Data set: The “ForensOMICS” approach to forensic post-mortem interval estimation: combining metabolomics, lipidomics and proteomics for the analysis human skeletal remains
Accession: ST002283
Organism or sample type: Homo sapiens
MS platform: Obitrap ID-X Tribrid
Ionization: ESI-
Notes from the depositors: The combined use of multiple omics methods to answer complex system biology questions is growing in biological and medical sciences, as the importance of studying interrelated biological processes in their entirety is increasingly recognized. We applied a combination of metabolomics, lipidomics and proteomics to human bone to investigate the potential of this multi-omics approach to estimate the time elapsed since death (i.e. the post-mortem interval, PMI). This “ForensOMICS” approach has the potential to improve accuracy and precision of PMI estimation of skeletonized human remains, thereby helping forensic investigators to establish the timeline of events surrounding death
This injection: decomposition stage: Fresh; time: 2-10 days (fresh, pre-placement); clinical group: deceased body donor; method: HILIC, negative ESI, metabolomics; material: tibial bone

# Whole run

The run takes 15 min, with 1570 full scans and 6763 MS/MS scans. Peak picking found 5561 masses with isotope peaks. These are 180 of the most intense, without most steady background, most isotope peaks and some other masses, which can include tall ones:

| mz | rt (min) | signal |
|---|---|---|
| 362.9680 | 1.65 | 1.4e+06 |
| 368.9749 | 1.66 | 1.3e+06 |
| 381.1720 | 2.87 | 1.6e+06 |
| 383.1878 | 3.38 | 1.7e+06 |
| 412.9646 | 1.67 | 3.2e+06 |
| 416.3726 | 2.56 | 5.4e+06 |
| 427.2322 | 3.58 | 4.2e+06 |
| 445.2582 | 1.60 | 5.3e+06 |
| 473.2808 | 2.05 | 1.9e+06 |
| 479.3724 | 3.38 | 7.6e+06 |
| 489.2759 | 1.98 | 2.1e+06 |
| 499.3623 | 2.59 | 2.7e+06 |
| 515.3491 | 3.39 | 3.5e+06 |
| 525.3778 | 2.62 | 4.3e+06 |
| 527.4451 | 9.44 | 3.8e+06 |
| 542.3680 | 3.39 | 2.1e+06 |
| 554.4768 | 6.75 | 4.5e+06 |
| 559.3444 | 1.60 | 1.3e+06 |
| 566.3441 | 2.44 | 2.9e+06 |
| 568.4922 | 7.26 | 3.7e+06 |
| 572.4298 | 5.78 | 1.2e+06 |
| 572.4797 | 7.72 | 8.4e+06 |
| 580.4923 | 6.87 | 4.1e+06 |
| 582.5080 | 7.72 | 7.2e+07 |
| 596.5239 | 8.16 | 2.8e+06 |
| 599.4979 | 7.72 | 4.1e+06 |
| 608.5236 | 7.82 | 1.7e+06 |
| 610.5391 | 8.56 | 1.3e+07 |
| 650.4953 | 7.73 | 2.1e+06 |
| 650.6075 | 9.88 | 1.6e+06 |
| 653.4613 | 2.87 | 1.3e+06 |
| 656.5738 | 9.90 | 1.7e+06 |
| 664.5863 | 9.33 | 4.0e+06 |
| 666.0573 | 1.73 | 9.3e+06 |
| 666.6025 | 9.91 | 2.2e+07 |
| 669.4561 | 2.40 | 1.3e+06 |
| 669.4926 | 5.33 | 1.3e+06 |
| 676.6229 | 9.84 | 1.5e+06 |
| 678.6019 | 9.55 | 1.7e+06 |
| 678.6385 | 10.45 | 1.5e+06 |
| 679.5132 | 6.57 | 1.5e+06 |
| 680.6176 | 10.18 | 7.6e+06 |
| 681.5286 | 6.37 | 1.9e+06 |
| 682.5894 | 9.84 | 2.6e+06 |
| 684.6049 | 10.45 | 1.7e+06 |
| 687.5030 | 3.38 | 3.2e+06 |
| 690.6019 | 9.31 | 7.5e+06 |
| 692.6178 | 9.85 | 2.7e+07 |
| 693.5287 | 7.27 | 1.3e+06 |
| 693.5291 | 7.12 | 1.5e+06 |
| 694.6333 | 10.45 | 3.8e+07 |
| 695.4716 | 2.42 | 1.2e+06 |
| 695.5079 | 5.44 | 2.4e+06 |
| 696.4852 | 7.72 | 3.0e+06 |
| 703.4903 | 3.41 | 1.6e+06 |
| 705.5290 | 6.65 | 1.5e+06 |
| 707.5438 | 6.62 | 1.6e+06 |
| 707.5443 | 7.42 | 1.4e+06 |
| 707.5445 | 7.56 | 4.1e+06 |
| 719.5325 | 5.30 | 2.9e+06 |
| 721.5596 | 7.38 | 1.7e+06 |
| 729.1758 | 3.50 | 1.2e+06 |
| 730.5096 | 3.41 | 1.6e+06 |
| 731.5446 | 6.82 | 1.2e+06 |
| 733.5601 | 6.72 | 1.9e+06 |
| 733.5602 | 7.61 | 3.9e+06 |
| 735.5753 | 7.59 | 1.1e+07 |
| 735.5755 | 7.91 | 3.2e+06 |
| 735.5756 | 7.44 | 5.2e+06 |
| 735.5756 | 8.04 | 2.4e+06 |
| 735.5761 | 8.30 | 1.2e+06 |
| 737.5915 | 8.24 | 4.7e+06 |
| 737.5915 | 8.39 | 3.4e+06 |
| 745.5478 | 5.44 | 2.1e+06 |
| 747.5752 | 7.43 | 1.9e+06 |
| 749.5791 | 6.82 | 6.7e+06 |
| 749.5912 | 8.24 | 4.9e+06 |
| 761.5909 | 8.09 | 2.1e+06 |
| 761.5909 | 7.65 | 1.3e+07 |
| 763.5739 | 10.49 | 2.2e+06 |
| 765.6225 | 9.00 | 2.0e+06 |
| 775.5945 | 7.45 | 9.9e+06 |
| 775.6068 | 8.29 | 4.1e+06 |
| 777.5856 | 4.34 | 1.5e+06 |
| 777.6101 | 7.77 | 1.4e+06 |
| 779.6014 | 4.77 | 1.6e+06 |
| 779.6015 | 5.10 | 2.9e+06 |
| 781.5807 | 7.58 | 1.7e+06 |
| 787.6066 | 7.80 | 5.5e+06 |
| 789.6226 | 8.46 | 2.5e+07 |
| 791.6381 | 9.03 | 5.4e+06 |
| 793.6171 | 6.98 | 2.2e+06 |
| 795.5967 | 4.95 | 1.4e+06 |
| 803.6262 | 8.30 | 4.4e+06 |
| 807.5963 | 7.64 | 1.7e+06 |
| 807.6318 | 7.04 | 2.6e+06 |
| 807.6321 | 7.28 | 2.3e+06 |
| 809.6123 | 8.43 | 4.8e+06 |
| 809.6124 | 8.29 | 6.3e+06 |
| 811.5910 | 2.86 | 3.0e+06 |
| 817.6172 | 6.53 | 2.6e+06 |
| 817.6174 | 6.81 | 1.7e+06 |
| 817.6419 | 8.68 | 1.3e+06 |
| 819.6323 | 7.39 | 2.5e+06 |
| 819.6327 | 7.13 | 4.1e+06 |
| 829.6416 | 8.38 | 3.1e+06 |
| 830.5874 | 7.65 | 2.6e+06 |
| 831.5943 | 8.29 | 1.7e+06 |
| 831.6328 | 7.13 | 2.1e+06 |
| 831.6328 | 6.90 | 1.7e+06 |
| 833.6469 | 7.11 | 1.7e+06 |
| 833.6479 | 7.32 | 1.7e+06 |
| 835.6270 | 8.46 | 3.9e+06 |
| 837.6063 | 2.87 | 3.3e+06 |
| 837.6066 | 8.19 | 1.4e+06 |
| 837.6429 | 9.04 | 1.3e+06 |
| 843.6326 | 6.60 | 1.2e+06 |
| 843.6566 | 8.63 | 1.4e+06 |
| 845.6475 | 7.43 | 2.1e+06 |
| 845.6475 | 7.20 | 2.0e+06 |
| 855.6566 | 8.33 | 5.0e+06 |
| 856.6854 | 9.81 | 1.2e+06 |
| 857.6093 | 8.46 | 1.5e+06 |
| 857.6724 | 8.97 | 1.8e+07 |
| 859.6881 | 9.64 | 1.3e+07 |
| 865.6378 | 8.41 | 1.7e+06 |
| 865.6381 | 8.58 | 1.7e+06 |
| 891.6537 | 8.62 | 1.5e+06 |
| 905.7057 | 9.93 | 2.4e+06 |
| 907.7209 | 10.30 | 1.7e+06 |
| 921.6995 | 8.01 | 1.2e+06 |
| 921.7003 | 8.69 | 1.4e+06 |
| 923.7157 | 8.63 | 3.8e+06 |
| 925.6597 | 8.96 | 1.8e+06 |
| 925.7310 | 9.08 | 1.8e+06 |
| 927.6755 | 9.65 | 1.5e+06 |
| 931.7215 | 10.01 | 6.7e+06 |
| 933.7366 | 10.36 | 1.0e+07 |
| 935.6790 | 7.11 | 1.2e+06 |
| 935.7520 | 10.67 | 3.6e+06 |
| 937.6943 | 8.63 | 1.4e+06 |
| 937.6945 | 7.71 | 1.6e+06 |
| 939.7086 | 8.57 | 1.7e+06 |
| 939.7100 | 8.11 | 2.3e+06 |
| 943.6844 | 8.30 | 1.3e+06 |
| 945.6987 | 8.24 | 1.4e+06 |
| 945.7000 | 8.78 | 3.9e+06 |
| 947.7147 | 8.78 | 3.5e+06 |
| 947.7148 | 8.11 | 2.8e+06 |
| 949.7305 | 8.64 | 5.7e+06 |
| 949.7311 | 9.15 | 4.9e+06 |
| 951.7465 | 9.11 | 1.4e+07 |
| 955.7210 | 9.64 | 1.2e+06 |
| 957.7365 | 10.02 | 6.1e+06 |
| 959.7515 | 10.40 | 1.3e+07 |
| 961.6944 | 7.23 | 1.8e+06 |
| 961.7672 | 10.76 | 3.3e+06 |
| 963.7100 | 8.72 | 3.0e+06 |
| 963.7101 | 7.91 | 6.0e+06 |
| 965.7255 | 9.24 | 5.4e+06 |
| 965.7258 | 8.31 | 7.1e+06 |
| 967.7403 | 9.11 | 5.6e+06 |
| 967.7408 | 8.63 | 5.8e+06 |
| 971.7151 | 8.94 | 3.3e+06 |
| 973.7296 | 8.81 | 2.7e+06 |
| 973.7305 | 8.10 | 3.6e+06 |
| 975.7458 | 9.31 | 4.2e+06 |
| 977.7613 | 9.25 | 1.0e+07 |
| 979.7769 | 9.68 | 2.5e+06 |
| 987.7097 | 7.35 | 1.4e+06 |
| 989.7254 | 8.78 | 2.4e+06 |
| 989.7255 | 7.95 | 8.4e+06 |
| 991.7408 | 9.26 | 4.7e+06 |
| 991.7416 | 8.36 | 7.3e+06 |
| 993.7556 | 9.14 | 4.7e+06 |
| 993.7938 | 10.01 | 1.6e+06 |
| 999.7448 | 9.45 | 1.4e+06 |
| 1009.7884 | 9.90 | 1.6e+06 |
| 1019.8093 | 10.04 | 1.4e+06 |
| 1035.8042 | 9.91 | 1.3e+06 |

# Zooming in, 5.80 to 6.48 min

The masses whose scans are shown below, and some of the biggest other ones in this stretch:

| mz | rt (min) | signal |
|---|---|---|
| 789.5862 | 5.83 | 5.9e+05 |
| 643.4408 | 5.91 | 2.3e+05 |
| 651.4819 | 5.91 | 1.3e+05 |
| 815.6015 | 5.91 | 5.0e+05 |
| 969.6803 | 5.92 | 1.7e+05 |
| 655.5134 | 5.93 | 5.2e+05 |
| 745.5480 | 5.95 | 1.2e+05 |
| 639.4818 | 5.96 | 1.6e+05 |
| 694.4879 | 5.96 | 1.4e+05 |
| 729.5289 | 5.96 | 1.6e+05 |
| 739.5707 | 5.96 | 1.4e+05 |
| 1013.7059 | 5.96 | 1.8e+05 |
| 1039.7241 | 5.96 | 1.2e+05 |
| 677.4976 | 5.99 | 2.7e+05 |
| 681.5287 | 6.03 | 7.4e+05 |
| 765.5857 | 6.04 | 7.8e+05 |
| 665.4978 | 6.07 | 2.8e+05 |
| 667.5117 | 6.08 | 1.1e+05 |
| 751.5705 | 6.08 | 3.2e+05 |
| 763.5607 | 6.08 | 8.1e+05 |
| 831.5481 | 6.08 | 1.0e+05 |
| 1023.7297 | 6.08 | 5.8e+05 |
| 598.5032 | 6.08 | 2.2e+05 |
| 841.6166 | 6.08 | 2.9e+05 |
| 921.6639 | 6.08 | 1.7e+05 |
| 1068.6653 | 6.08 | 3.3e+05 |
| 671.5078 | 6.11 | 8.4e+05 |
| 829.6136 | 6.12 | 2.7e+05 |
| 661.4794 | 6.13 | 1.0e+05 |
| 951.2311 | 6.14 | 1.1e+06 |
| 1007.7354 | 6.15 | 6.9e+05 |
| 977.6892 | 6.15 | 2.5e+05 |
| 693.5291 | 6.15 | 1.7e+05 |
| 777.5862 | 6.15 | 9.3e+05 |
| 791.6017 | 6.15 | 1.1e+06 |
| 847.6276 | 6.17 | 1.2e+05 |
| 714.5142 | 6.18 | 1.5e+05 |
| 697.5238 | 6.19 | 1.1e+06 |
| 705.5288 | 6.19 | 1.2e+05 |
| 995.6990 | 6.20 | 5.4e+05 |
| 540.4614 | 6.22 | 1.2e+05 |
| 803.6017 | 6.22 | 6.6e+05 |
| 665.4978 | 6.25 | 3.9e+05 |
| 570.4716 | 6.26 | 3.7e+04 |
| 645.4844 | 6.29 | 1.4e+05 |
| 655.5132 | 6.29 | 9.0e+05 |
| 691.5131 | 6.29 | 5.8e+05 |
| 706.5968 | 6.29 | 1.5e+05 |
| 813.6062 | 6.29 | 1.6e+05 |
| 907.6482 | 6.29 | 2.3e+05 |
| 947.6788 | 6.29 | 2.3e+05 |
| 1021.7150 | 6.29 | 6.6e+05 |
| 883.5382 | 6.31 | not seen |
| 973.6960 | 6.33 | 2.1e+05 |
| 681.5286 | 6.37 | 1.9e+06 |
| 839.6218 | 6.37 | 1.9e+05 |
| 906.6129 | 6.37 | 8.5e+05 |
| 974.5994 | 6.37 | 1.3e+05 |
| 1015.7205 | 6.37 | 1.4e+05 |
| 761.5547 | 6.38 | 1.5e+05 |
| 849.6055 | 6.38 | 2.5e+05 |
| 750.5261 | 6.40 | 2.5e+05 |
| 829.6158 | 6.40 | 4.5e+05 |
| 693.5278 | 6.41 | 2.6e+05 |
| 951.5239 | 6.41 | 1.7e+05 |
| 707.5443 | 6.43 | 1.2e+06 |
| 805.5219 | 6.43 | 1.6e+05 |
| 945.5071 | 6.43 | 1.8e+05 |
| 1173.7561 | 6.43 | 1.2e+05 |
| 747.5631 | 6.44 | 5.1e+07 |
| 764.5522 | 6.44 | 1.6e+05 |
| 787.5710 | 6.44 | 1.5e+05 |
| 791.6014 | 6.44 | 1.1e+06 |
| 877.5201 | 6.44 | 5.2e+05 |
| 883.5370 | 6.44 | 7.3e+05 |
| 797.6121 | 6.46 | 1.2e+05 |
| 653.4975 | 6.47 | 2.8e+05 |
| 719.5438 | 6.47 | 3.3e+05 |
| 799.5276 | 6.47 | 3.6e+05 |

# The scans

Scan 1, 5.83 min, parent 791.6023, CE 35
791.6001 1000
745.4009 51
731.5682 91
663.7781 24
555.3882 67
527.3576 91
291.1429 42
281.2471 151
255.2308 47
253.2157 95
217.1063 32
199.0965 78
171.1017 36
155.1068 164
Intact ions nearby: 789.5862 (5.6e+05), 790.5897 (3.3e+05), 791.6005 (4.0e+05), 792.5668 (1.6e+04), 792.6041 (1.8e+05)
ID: Tentative composition C47H83O9-. Confidence 0.89.
Peaks: 155.1068 = C9H15O2-; 171.1017 = C9H15O3-; 199.0965 = C10H15O4-; 217.1063 = C10H17O5-; 253.2157 = C16H29O2-; 255.2308 = C16H31O2-; 281.2471 = C18H33O2-; 291.1429 = C13H23O7-; 527.3576 = C29H51O8-; 555.3882 = C31H55O8-; 791.6001 = C47H83O9- precursor

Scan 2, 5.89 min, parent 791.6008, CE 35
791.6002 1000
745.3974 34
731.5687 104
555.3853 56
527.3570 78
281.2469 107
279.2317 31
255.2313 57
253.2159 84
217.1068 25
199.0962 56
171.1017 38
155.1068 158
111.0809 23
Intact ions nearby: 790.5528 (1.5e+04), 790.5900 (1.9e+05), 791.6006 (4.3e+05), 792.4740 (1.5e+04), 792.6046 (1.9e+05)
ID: Tentative composition C47H83O9-. Confidence 0.89.
Peaks: 111.0809 = C7H11O-; 155.1068 = C9H15O2-; 171.1017 = C9H15O3-; 199.0962 = C10H15O4-; 217.1068 = C10H17O5-; 253.2159 = C16H29O2-; 255.2313 = C16H31O2-; 279.2317 = C18H31O2-; 281.2469 = C18H33O2-; 527.3570 = C29H51O8-; 555.3853 = C31H55O8-; 791.6002 = C47H83O9- precursor

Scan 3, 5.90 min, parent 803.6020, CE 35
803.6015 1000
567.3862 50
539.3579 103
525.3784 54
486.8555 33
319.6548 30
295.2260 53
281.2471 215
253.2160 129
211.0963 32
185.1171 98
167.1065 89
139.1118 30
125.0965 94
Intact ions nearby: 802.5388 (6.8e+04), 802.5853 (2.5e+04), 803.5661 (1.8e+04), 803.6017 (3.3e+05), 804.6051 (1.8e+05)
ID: Tentative composition C48H83O9-.
Peaks: 125.0965 = C8H13O-; 139.1118 = C9H15O-; 167.1065 = C10H15O2-; 185.1171 = C10H17O3-; 211.0963 = C11H15O4-; 253.2160 = C16H29O2-; 281.2471 = C18H33O2-; 295.2260 = C18H31O3-; 525.3784 = C30H53O7-; 539.3579 = C30H51O8-; 567.3862 = C32H55O8-; 803.6015 = C48H83O9- precursor

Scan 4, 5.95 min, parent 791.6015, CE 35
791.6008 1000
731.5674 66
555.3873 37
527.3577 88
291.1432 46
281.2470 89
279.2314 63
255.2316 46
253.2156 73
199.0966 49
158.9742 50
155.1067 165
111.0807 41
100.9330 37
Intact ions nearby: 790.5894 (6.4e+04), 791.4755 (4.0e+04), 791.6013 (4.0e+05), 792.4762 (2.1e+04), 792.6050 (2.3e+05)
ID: Tentative composition C47H83O9-. Confidence 0.89.
Peaks: 111.0807 = C7H11O-; 155.1067 = C9H15O2-; 199.0966 = C10H15O4-; 253.2156 = C16H29O2-; 255.2316 = C16H31O2-; 279.2314 = C18H31O2-; 281.2470 = C18H33O2-; 291.1432 = C13H23O7-; 527.3577 = C29H51O8-; 555.3873 = C31H55O8-; 791.6008 = C47H83O9- precursor

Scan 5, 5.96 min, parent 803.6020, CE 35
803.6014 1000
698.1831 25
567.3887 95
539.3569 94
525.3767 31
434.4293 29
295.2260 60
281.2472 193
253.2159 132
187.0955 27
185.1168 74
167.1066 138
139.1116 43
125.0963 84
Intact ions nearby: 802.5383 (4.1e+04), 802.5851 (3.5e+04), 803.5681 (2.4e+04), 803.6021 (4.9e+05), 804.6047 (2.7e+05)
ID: Tentative composition C48H83O9-.
Peaks: 125.0963 = C8H13O-; 139.1116 = C9H15O-; 167.1066 = C10H15O2-; 185.1168 = C10H17O3-; 187.0955 = C9H15O4-; 253.2159 = C16H29O2-; 281.2472 = C18H33O2-; 295.2260 = C18H31O3-; 525.3767 = C30H53O7-; 539.3569 = C30H51O8-; 567.3887 = C32H55O8-; 803.6014 = C48H83O9- precursor

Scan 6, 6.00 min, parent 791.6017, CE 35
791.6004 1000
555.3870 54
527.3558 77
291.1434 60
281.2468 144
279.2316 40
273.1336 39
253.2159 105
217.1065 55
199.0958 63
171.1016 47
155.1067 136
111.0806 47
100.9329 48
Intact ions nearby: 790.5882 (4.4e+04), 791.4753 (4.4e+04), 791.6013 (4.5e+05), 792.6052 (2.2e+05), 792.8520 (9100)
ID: Tentative composition C47H83O9-. Confidence 0.89.
Peaks: 111.0806 = C7H11O-; 155.1067 = C9H15O2-; 171.1016 = C9H15O3-; 199.0958 = C10H15O4-; 217.1065 = C10H17O5-; 253.2159 = C16H29O2-; 273.1336 = C13H21O6-; 279.2316 = C18H31O2-; 281.2468 = C18H33O2-; 291.1434 = C13H23O7-; 527.3558 = C29H51O8-; 555.3870 = C31H55O8-; 791.6004 = C47H83O9- precursor

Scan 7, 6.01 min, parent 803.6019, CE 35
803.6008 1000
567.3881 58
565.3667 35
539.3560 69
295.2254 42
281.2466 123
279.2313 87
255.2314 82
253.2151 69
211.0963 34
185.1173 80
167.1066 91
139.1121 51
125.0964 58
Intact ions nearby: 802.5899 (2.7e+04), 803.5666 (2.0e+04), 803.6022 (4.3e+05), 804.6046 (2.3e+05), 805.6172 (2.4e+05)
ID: Tentative composition C48H83O9-.
Peaks: 125.0964 = C8H13O-; 139.1121 = C9H15O-; 167.1066 = C10H15O2-; 185.1173 = C10H17O3-; 211.0963 = C11H15O4-; 253.2151 = C16H29O2-; 255.2314 = C16H31O2-; 279.2313 = C18H31O2-; 281.2466 = C18H33O2-; 295.2254 = C18H31O3-; 539.3560 = C30H51O8-; 567.3881 = C32H55O8-; 803.6008 = C48H83O9- precursor

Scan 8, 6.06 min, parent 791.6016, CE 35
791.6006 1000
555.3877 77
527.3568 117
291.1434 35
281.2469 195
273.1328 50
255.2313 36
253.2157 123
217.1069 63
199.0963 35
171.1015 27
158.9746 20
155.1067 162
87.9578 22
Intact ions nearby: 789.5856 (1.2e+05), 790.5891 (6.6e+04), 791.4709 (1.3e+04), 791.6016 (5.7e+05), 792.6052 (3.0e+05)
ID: Tentative composition C47H83O9-. Confidence 0.89.
Peaks: 155.1067 = C9H15O2-; 171.1015 = C9H15O3-; 199.0963 = C10H15O4-; 217.1069 = C10H17O5-; 253.2157 = C16H29O2-; 255.2313 = C16H31O2-; 273.1328 = C13H21O6-; 281.2469 = C18H33O2-; 291.1434 = C13H23O7-; 527.3568 = C29H51O8-; 555.3877 = C31H55O8-; 791.6006 = C47H83O9- precursor

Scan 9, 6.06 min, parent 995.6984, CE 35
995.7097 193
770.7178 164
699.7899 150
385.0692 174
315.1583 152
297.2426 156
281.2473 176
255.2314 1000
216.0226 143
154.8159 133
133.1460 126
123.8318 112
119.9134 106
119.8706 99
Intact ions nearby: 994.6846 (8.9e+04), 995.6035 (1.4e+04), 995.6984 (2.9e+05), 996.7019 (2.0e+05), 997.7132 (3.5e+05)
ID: A weak lead: PI O-47:5, C56H101O12P, [M-H]-. A better scan would help confirm this. Confidence 0.67.
Peaks: 255.2314 = C16H31O2-; 281.2473 = C18H33O2-; 297.2426 = C18H33O3-

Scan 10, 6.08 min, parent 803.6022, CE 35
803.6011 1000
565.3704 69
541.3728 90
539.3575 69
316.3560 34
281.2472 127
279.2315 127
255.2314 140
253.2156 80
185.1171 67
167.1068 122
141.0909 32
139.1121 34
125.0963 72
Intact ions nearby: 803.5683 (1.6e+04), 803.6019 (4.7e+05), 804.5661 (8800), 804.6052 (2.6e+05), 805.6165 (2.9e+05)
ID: Tentative composition C48H83O9-.
Peaks: 125.0963 = C8H13O-; 139.1121 = C9H15O-; 141.0909 = C8H13O2-; 167.1068 = C10H15O2-; 185.1171 = C10H17O3-; 253.2156 = C16H29O2-; 255.2314 = C16H31O2-; 279.2315 = C18H31O2-; 281.2472 = C18H33O2-; 539.3575 = C30H51O8-; 541.3728 = C30H53O8-; 565.3704 = C32H53O8-; 803.6011 = C48H83O9- precursor

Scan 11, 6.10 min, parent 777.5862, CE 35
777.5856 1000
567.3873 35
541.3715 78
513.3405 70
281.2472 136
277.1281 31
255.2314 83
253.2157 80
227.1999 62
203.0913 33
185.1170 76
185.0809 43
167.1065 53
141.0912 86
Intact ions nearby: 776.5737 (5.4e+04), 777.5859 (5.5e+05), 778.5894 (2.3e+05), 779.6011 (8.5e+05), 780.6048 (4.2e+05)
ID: Tentative composition C46H81O9-.
Peaks: 141.0912 = C8H13O2-; 167.1065 = C10H15O2-; 185.0809 = C9H13O4-; 185.1170 = C10H17O3-; 203.0913 = C9H15O5-; 227.1999 = C14H27O2-; 253.2157 = C16H29O2-; 255.2314 = C16H31O2-; 277.1281 = C12H21O7-; 281.2472 = C18H33O2-; 513.3405 = C28H49O8-; 541.3715 = C30H53O8-; 567.3873 = C32H55O8-; 777.5856 = C46H81O9- precursor

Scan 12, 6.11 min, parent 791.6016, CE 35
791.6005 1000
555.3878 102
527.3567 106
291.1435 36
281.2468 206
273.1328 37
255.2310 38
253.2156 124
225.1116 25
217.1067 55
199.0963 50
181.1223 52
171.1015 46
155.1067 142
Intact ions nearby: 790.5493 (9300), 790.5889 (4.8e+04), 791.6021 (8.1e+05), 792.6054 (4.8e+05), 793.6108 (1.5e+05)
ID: Tentative composition C47H83O9-. Confidence 0.89.
Peaks: 155.1067 = C9H15O2-; 171.1015 = C9H15O3-; 181.1223 = C11H17O2-; 199.0963 = C10H15O4-; 217.1067 = C10H17O5-; 225.1116 = C12H17O4-; 253.2156 = C16H29O2-; 255.2310 = C16H31O2-; 273.1328 = C13H21O6-; 281.2468 = C18H33O2-; 291.1435 = C13H23O7-; 527.3567 = C29H51O8-; 555.3878 = C31H55O8-; 791.6005 = C47H83O9- precursor

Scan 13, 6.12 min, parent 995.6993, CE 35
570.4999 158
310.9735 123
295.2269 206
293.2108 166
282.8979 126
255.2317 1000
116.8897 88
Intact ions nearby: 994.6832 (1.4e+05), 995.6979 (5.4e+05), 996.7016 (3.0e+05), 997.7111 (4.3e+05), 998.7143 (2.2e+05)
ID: A weak lead: PI O-47:5, C56H101O12P, [M-H]-. A better scan would help confirm this. Confidence 0.67.
Peaks: 255.2317 = C16H31O2-; 293.2108 = C18H29O3-; 295.2269 = C18H31O3-

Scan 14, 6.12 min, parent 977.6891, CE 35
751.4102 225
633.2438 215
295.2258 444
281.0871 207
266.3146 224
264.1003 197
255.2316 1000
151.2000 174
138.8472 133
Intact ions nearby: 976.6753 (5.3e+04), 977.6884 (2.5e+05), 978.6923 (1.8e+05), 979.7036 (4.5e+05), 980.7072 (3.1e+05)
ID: Tentative composition C56H98O11P-. This ion alone may not settle the call. Confidence 0.59.
Peaks: 255.2316 = C16H31O2-; 295.2258 = C18H31O3-; 751.4102 = C40H64O11P-

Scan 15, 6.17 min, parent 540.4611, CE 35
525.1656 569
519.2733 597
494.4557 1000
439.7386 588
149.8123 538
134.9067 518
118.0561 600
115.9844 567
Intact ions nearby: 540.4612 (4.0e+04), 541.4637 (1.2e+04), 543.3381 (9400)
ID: Tentative composition C32H62NO5-. A better scan would help confirm this. Some main peaks are unassigned, so the spectrum may be mixed.

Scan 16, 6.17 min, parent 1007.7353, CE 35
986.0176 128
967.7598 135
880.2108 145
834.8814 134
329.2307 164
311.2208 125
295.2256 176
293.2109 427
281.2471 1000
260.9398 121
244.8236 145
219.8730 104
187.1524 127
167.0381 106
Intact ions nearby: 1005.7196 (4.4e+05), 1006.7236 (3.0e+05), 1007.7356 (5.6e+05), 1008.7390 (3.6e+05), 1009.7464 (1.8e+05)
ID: Formula: undetermined. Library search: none.

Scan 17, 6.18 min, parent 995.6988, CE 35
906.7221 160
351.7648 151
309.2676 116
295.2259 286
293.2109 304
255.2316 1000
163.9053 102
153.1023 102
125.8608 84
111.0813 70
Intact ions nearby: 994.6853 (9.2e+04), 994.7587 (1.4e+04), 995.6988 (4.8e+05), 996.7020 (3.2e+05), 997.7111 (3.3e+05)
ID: A weak lead: PI O-47:5, C56H101O12P, [M-H]-. A better scan would help confirm this. Confidence 0.67.
Peaks: 111.0813 = C7H11O-; 255.2316 = C16H31O2-; 293.2109 = C18H29O3-; 295.2259 = C18H31O3-

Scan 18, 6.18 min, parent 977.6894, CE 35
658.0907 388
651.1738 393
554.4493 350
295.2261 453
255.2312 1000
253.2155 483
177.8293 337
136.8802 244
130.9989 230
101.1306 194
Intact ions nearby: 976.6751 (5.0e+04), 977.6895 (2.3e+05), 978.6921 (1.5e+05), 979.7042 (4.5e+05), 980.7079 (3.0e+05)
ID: Tentative composition C56H98O11P-. This ion alone may not settle the call. Confidence 0.59.
Peaks: 130.9989 = C4H3O5-; 253.2155 = C16H29O2-; 255.2312 = C16H31O2-; 295.2261 = C18H31O3-

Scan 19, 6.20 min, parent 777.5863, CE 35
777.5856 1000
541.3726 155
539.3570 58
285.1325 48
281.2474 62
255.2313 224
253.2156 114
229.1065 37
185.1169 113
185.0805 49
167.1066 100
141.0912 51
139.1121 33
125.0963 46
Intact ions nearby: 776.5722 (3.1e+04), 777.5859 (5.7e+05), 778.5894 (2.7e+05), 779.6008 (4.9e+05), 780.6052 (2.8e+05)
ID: Tentative composition C46H81O9-.
Peaks: 125.0963 = C8H13O-; 139.1121 = C9H15O-; 141.0912 = C8H13O2-; 167.1066 = C10H15O2-; 185.0805 = C9H13O4-; 185.1169 = C10H17O3-; 229.1065 = C11H17O5-; 253.2156 = C16H29O2-; 255.2313 = C16H31O2-; 281.2474 = C18H33O2-; 285.1325 = C14H21O6-; 539.3570 = C30H51O8-; 541.3726 = C30H53O8-; 777.5856 = C46H81O9- precursor

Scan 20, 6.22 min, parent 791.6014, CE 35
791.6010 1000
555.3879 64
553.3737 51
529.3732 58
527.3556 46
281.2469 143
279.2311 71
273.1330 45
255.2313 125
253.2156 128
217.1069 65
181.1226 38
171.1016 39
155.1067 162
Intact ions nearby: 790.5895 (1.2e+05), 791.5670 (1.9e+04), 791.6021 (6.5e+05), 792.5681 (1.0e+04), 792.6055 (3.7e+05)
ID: Tentative composition C47H83O9-. Confidence 0.90.
Peaks: 155.1067 = C9H15O2-; 171.1016 = C9H15O3-; 181.1226 = C11H17O2-; 217.1069 = C10H17O5-; 253.2156 = C16H29O2-; 255.2313 = C16H31O2-; 273.1330 = C13H21O6-; 279.2311 = C18H31O2-; 281.2469 = C18H33O2-; 527.3556 = C29H51O8-; 529.3732 = C29H53O8-; 553.3737 = C31H53O8-; 555.3879 = C31H55O8-; 791.6010 = C47H83O9- precursor

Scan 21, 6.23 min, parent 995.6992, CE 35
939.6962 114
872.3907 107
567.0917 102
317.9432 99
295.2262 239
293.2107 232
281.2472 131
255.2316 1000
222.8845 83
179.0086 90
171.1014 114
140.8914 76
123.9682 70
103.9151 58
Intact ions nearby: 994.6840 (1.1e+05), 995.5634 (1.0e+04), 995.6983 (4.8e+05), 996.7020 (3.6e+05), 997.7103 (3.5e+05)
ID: Tentative composition C56H100O12P-. A better scan would help confirm this. Confidence 0.70.
Peaks: 171.1014 = C9H15O3-; 255.2316 = C16H31O2-; 281.2472 = C18H33O2-; 293.2107 = C18H29O3-; 295.2262 = C18H31O3-; 939.6962 = C54H100O10P- (C2O2 lost)

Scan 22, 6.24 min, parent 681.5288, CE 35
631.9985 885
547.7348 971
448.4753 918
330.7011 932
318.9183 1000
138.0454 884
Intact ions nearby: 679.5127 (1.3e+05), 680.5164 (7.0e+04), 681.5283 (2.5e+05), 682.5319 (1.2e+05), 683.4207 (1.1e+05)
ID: Ion formula C40H73O8-; adduct and structure open. A better scan would help confirm this. Some main peaks are unassigned, so the spectrum may be mixed.

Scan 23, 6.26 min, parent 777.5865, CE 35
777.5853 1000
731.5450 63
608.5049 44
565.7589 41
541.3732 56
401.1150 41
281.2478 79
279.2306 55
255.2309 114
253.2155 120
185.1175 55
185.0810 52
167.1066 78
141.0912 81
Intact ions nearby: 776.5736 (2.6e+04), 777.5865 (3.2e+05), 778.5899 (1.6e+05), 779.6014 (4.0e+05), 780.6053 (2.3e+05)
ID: Tentative composition C46H81O9-.
Peaks: 141.0912 = C8H13O2-; 167.1066 = C10H15O2-; 185.0810 = C9H13O4-; 185.1175 = C10H17O3-; 253.2155 = C16H29O2-; 255.2309 = C16H31O2-; 279.2306 = C18H31O2-; 281.2478 = C18H33O2-; 541.3732 = C30H53O8-; 731.5450 = C44H75O8- (C2H6O lost); 777.5853 = C46H81O9- precursor

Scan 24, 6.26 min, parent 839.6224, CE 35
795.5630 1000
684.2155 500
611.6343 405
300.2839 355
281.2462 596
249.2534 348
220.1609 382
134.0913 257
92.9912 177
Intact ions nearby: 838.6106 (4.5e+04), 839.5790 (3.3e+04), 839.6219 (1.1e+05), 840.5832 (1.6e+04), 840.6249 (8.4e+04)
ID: Tentative composition C48H87O11-. This ion alone may not settle the call. Confidence 0.71.
Peaks: 281.2462 = C18H33O2-; 611.6343 = C40H83O3-; 795.5630 = C45H79O11- (C3H8 lost)

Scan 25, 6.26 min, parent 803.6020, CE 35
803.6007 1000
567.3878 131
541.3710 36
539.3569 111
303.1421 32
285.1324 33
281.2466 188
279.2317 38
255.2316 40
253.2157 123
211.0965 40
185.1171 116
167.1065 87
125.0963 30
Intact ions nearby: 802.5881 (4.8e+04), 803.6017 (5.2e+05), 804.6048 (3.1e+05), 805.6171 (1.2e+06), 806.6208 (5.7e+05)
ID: Tentative composition C48H83O9-.
Peaks: 125.0963 = C8H13O-; 167.1065 = C10H15O2-; 185.1171 = C10H17O3-; 211.0965 = C11H15O4-; 253.2157 = C16H29O2-; 255.2316 = C16H31O2-; 279.2317 = C18H31O2-; 281.2466 = C18H33O2-; 285.1324 = C14H21O6-; 303.1421 = C14H23O7-; 539.3569 = C30H51O8-; 541.3710 = C30H53O8-; 567.3878 = C32H55O8-; 803.6007 = C48H83O9- precursor

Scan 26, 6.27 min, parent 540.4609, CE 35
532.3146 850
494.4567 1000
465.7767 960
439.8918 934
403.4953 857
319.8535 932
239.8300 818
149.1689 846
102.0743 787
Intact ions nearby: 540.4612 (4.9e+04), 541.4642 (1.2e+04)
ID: Tentative composition C32H62NO5-. A better scan would help confirm this. Some main peaks are unassigned, so the spectrum may be mixed.

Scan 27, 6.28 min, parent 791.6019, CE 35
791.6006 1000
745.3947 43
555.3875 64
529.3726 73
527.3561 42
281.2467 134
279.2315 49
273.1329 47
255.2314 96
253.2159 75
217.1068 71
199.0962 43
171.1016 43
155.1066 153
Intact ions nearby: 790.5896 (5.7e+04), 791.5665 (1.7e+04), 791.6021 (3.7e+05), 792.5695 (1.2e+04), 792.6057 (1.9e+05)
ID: Tentative composition C47H83O9-. Confidence 0.90.
Peaks: 155.1066 = C9H15O2-; 171.1016 = C9H15O3-; 199.0962 = C10H15O4-; 217.1068 = C10H17O5-; 253.2159 = C16H29O2-; 255.2314 = C16H31O2-; 273.1329 = C13H21O6-; 279.2315 = C18H31O2-; 281.2467 = C18H33O2-; 527.3561 = C29H51O8-; 529.3726 = C29H53O8-; 555.3875 = C31H55O8-; 791.6006 = C47H83O9- precursor

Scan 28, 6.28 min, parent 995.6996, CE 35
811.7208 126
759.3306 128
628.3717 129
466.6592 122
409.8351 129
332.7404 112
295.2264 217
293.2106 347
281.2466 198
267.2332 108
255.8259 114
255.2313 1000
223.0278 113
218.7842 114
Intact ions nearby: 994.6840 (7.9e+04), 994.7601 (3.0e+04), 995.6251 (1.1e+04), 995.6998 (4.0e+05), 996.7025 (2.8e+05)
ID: Tentative composition C56H100O12P-. A better scan would help confirm this. Confidence 0.70.
Peaks: 255.2313 = C16H31O2-; 267.2332 = C17H31O2-; 281.2466 = C18H33O2-; 293.2106 = C18H29O3-; 295.2264 = C18H31O3-

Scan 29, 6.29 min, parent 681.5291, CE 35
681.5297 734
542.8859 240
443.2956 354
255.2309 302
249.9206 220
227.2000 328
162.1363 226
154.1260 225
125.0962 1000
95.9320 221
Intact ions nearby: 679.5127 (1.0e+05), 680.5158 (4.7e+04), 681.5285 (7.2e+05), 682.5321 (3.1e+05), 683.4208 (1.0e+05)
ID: Tentative composition C40H73O8-.
Peaks: 125.0962 = C8H13O-; 227.2000 = C14H27O2-; 255.2309 = C16H31O2-; 443.2956 = C24H43O7-; 681.5297 = C40H73O8- precursor

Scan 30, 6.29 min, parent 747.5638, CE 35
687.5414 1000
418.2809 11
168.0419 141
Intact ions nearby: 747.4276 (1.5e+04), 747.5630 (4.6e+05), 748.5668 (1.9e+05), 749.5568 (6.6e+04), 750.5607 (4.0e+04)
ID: Probably PE-Cer 36:1;O2, C38H77N2O6P, as [M+CH3COO]-. Confidence 0.72.
Peaks: 168.0419 = C4H11NO4P-; 687.5414 = C38H76N2O6P- (C2H4O2 lost)

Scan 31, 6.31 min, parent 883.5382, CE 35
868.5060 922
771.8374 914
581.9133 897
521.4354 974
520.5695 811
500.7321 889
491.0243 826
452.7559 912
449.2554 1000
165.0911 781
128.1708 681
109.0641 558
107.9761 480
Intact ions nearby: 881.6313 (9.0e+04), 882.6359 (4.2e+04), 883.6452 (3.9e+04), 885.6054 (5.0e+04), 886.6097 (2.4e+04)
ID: Tentative composition C47H80O13P-. A better scan would help confirm this.

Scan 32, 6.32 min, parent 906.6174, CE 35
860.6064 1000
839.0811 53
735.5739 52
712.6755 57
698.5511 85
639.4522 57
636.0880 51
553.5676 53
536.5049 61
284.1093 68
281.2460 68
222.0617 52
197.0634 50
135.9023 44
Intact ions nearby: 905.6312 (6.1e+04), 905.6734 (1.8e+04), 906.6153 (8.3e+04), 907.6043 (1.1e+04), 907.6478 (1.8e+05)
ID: A weak lead: Hex2Cer 34:1;O2, C46H87NO13, [M+HCOO]-. Confidence 0.51.
Peaks: 222.0617 = C7H12NO7-; 281.2460 = C18H33O2-; 536.5049 = C34H66NO3-; 553.5676 = C40H73-; 698.5511 = C40H76NO8-; 735.5739 = C44H79O8-; 860.6064 = C46H86NO13- (CH2O2 lost)

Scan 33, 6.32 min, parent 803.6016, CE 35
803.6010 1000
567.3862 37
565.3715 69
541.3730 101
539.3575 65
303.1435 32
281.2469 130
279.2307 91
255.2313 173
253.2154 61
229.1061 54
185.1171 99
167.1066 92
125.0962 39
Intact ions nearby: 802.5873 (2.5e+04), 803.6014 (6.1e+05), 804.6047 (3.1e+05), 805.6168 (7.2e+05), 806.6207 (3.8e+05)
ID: Tentative composition C48H83O9-.
Peaks: 125.0962 = C8H13O-; 167.1066 = C10H15O2-; 185.1171 = C10H17O3-; 229.1061 = C11H17O5-; 253.2154 = C16H29O2-; 255.2313 = C16H31O2-; 279.2307 = C18H31O2-; 281.2469 = C18H33O2-; 303.1435 = C14H23O7-; 539.3575 = C30H51O8-; 541.3730 = C30H53O8-; 565.3715 = C32H53O8-; 567.3862 = C32H55O8-; 803.6010 = C48H83O9- precursor

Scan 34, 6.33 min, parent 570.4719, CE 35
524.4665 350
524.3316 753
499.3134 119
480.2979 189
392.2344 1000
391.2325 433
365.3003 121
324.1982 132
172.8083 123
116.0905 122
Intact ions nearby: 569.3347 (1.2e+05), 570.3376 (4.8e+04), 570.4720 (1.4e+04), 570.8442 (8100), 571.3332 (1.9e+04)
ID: Tentative composition C33H64NO6-. A better scan would help confirm this. Some main peaks are unassigned, so the spectrum may be mixed. The spectrum may be mixed.

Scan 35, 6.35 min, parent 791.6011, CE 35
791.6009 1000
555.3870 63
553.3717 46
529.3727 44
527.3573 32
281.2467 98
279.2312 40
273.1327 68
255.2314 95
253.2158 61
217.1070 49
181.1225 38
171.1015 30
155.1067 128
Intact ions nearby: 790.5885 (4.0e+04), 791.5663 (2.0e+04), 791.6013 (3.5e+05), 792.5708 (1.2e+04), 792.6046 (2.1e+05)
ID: Tentative composition C47H83O9-. Confidence 0.90.
Peaks: 155.1067 = C9H15O2-; 171.1015 = C9H15O3-; 181.1225 = C11H17O2-; 217.1070 = C10H17O5-; 253.2158 = C16H29O2-; 255.2314 = C16H31O2-; 273.1327 = C13H21O6-; 279.2312 = C18H31O2-; 281.2467 = C18H33O2-; 527.3573 = C29H51O8-; 529.3727 = C29H53O8-; 553.3717 = C31H53O8-; 555.3870 = C31H55O8-; 791.6009 = C47H83O9- precursor

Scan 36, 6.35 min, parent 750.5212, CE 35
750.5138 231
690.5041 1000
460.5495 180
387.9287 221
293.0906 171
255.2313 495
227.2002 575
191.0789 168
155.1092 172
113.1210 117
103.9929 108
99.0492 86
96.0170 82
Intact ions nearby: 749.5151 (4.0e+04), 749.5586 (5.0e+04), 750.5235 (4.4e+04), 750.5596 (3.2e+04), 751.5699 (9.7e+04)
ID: Ion C39H77NO10P-, likely [M+HCOO]- of C38H76NO8P; structure open. Confidence 0.90. Likely class: Glycerophospholipids.
Peaks: 227.2002 = C14H27O2-; 255.2313 = C16H31O2-; 690.5041 = C37H73NO8P- (C2H4O2 lost)

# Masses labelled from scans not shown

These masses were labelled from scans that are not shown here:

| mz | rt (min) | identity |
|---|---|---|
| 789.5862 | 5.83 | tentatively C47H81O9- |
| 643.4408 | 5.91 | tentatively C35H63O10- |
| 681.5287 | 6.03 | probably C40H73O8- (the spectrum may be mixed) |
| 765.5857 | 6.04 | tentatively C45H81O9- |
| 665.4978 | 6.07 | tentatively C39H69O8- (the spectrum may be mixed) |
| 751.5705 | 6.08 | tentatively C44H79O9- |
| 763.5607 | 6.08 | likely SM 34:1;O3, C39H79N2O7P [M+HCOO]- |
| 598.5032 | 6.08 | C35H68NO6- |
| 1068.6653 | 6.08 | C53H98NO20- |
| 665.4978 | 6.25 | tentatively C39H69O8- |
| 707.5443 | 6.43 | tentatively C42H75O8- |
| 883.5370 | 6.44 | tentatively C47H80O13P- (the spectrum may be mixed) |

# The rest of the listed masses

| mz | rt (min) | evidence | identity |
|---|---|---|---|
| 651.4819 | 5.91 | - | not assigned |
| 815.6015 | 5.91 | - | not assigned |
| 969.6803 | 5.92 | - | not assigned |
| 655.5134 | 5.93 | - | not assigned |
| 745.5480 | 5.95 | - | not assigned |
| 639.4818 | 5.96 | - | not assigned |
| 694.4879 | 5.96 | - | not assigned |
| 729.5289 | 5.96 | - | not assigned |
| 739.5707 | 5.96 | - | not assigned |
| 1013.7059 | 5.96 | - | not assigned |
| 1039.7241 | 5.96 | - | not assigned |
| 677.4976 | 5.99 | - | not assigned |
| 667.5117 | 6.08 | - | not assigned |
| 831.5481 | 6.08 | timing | probably [M+HCOO+HCOONa]- of the molecule that gives 763.5607 (likely SM 34:1;O3) |
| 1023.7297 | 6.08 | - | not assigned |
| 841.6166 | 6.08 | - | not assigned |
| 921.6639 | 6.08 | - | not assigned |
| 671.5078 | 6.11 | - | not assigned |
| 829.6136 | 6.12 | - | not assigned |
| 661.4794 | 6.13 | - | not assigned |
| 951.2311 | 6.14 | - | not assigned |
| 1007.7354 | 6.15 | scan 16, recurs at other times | not assigned (perhaps background, or a peak's tail) |
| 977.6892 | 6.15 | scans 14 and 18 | tentatively C56H98O11P- |
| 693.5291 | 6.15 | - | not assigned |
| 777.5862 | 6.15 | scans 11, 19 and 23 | tentatively C46H81O9- |
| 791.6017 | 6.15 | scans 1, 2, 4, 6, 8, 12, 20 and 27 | tentatively C47H83O9- |
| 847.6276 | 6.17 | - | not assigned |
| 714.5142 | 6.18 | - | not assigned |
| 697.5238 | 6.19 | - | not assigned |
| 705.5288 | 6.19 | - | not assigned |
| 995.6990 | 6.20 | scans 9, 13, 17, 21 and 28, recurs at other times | tentatively PI O-47:5, C56H101O12P [M-H]- (perhaps background, or a peak's tail) |
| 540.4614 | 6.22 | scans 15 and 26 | tentatively C32H62NO5- (the spectrum may be mixed) |
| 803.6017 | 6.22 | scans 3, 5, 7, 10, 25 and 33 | tentatively C48H83O9- |
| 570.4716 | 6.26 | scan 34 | tentatively C33H64NO6- (the spectrum may be mixed) |
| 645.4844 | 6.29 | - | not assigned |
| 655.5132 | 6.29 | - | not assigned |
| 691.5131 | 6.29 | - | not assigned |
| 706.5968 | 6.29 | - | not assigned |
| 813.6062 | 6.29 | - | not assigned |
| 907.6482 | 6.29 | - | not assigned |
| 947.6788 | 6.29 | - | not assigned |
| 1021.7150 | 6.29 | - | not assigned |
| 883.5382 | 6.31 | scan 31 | tentatively C47H80O13P- (not in the survey scan, so doubtful) |
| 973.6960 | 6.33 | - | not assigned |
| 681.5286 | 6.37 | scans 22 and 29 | probably C40H73O8- (the spectrum may be mixed) |
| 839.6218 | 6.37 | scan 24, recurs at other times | tentatively C48H87O11- (perhaps background, or a peak's tail) |
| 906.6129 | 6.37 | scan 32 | tentatively Hex2Cer 34:1;O2, C46H87NO13 [M+HCOO]- |
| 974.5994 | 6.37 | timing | probably [M+HCOO+HCOONa]- of the molecule that gives 906.6129 (tentatively Hex2Cer 34:1;O2) |
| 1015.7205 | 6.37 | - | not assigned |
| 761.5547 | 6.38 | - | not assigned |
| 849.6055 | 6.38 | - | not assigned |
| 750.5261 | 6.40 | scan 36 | probably C38H76NO8P [M+HCOO]- |
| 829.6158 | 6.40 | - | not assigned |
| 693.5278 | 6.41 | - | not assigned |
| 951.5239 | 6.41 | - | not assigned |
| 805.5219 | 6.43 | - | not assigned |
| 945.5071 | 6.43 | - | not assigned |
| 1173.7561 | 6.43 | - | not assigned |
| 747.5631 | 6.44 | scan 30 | likely PE-Cer 36:1;O2, C38H77N2O6P [M+CH3COO]- |
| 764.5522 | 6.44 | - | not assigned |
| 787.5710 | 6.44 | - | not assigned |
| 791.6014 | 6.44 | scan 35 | tentatively C47H83O9- |
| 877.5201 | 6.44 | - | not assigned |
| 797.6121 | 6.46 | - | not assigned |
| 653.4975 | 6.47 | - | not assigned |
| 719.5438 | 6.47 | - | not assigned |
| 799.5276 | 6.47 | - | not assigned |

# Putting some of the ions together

- At 6.08 min, 2 masses probably come from one molecule, likely SM 34:1;O3 (C39H79N2O7P): 763.5607 [M+HCOO]- and 831.5481 [M+HCOO+HCOONa]-.
- At 6.37 min, 2 masses probably come from one molecule, tentatively Hex2Cer 34:1;O2 (C46H87NO13): 906.6129 [M+HCOO]- and 974.5994 [M+HCOO+HCOONa]-.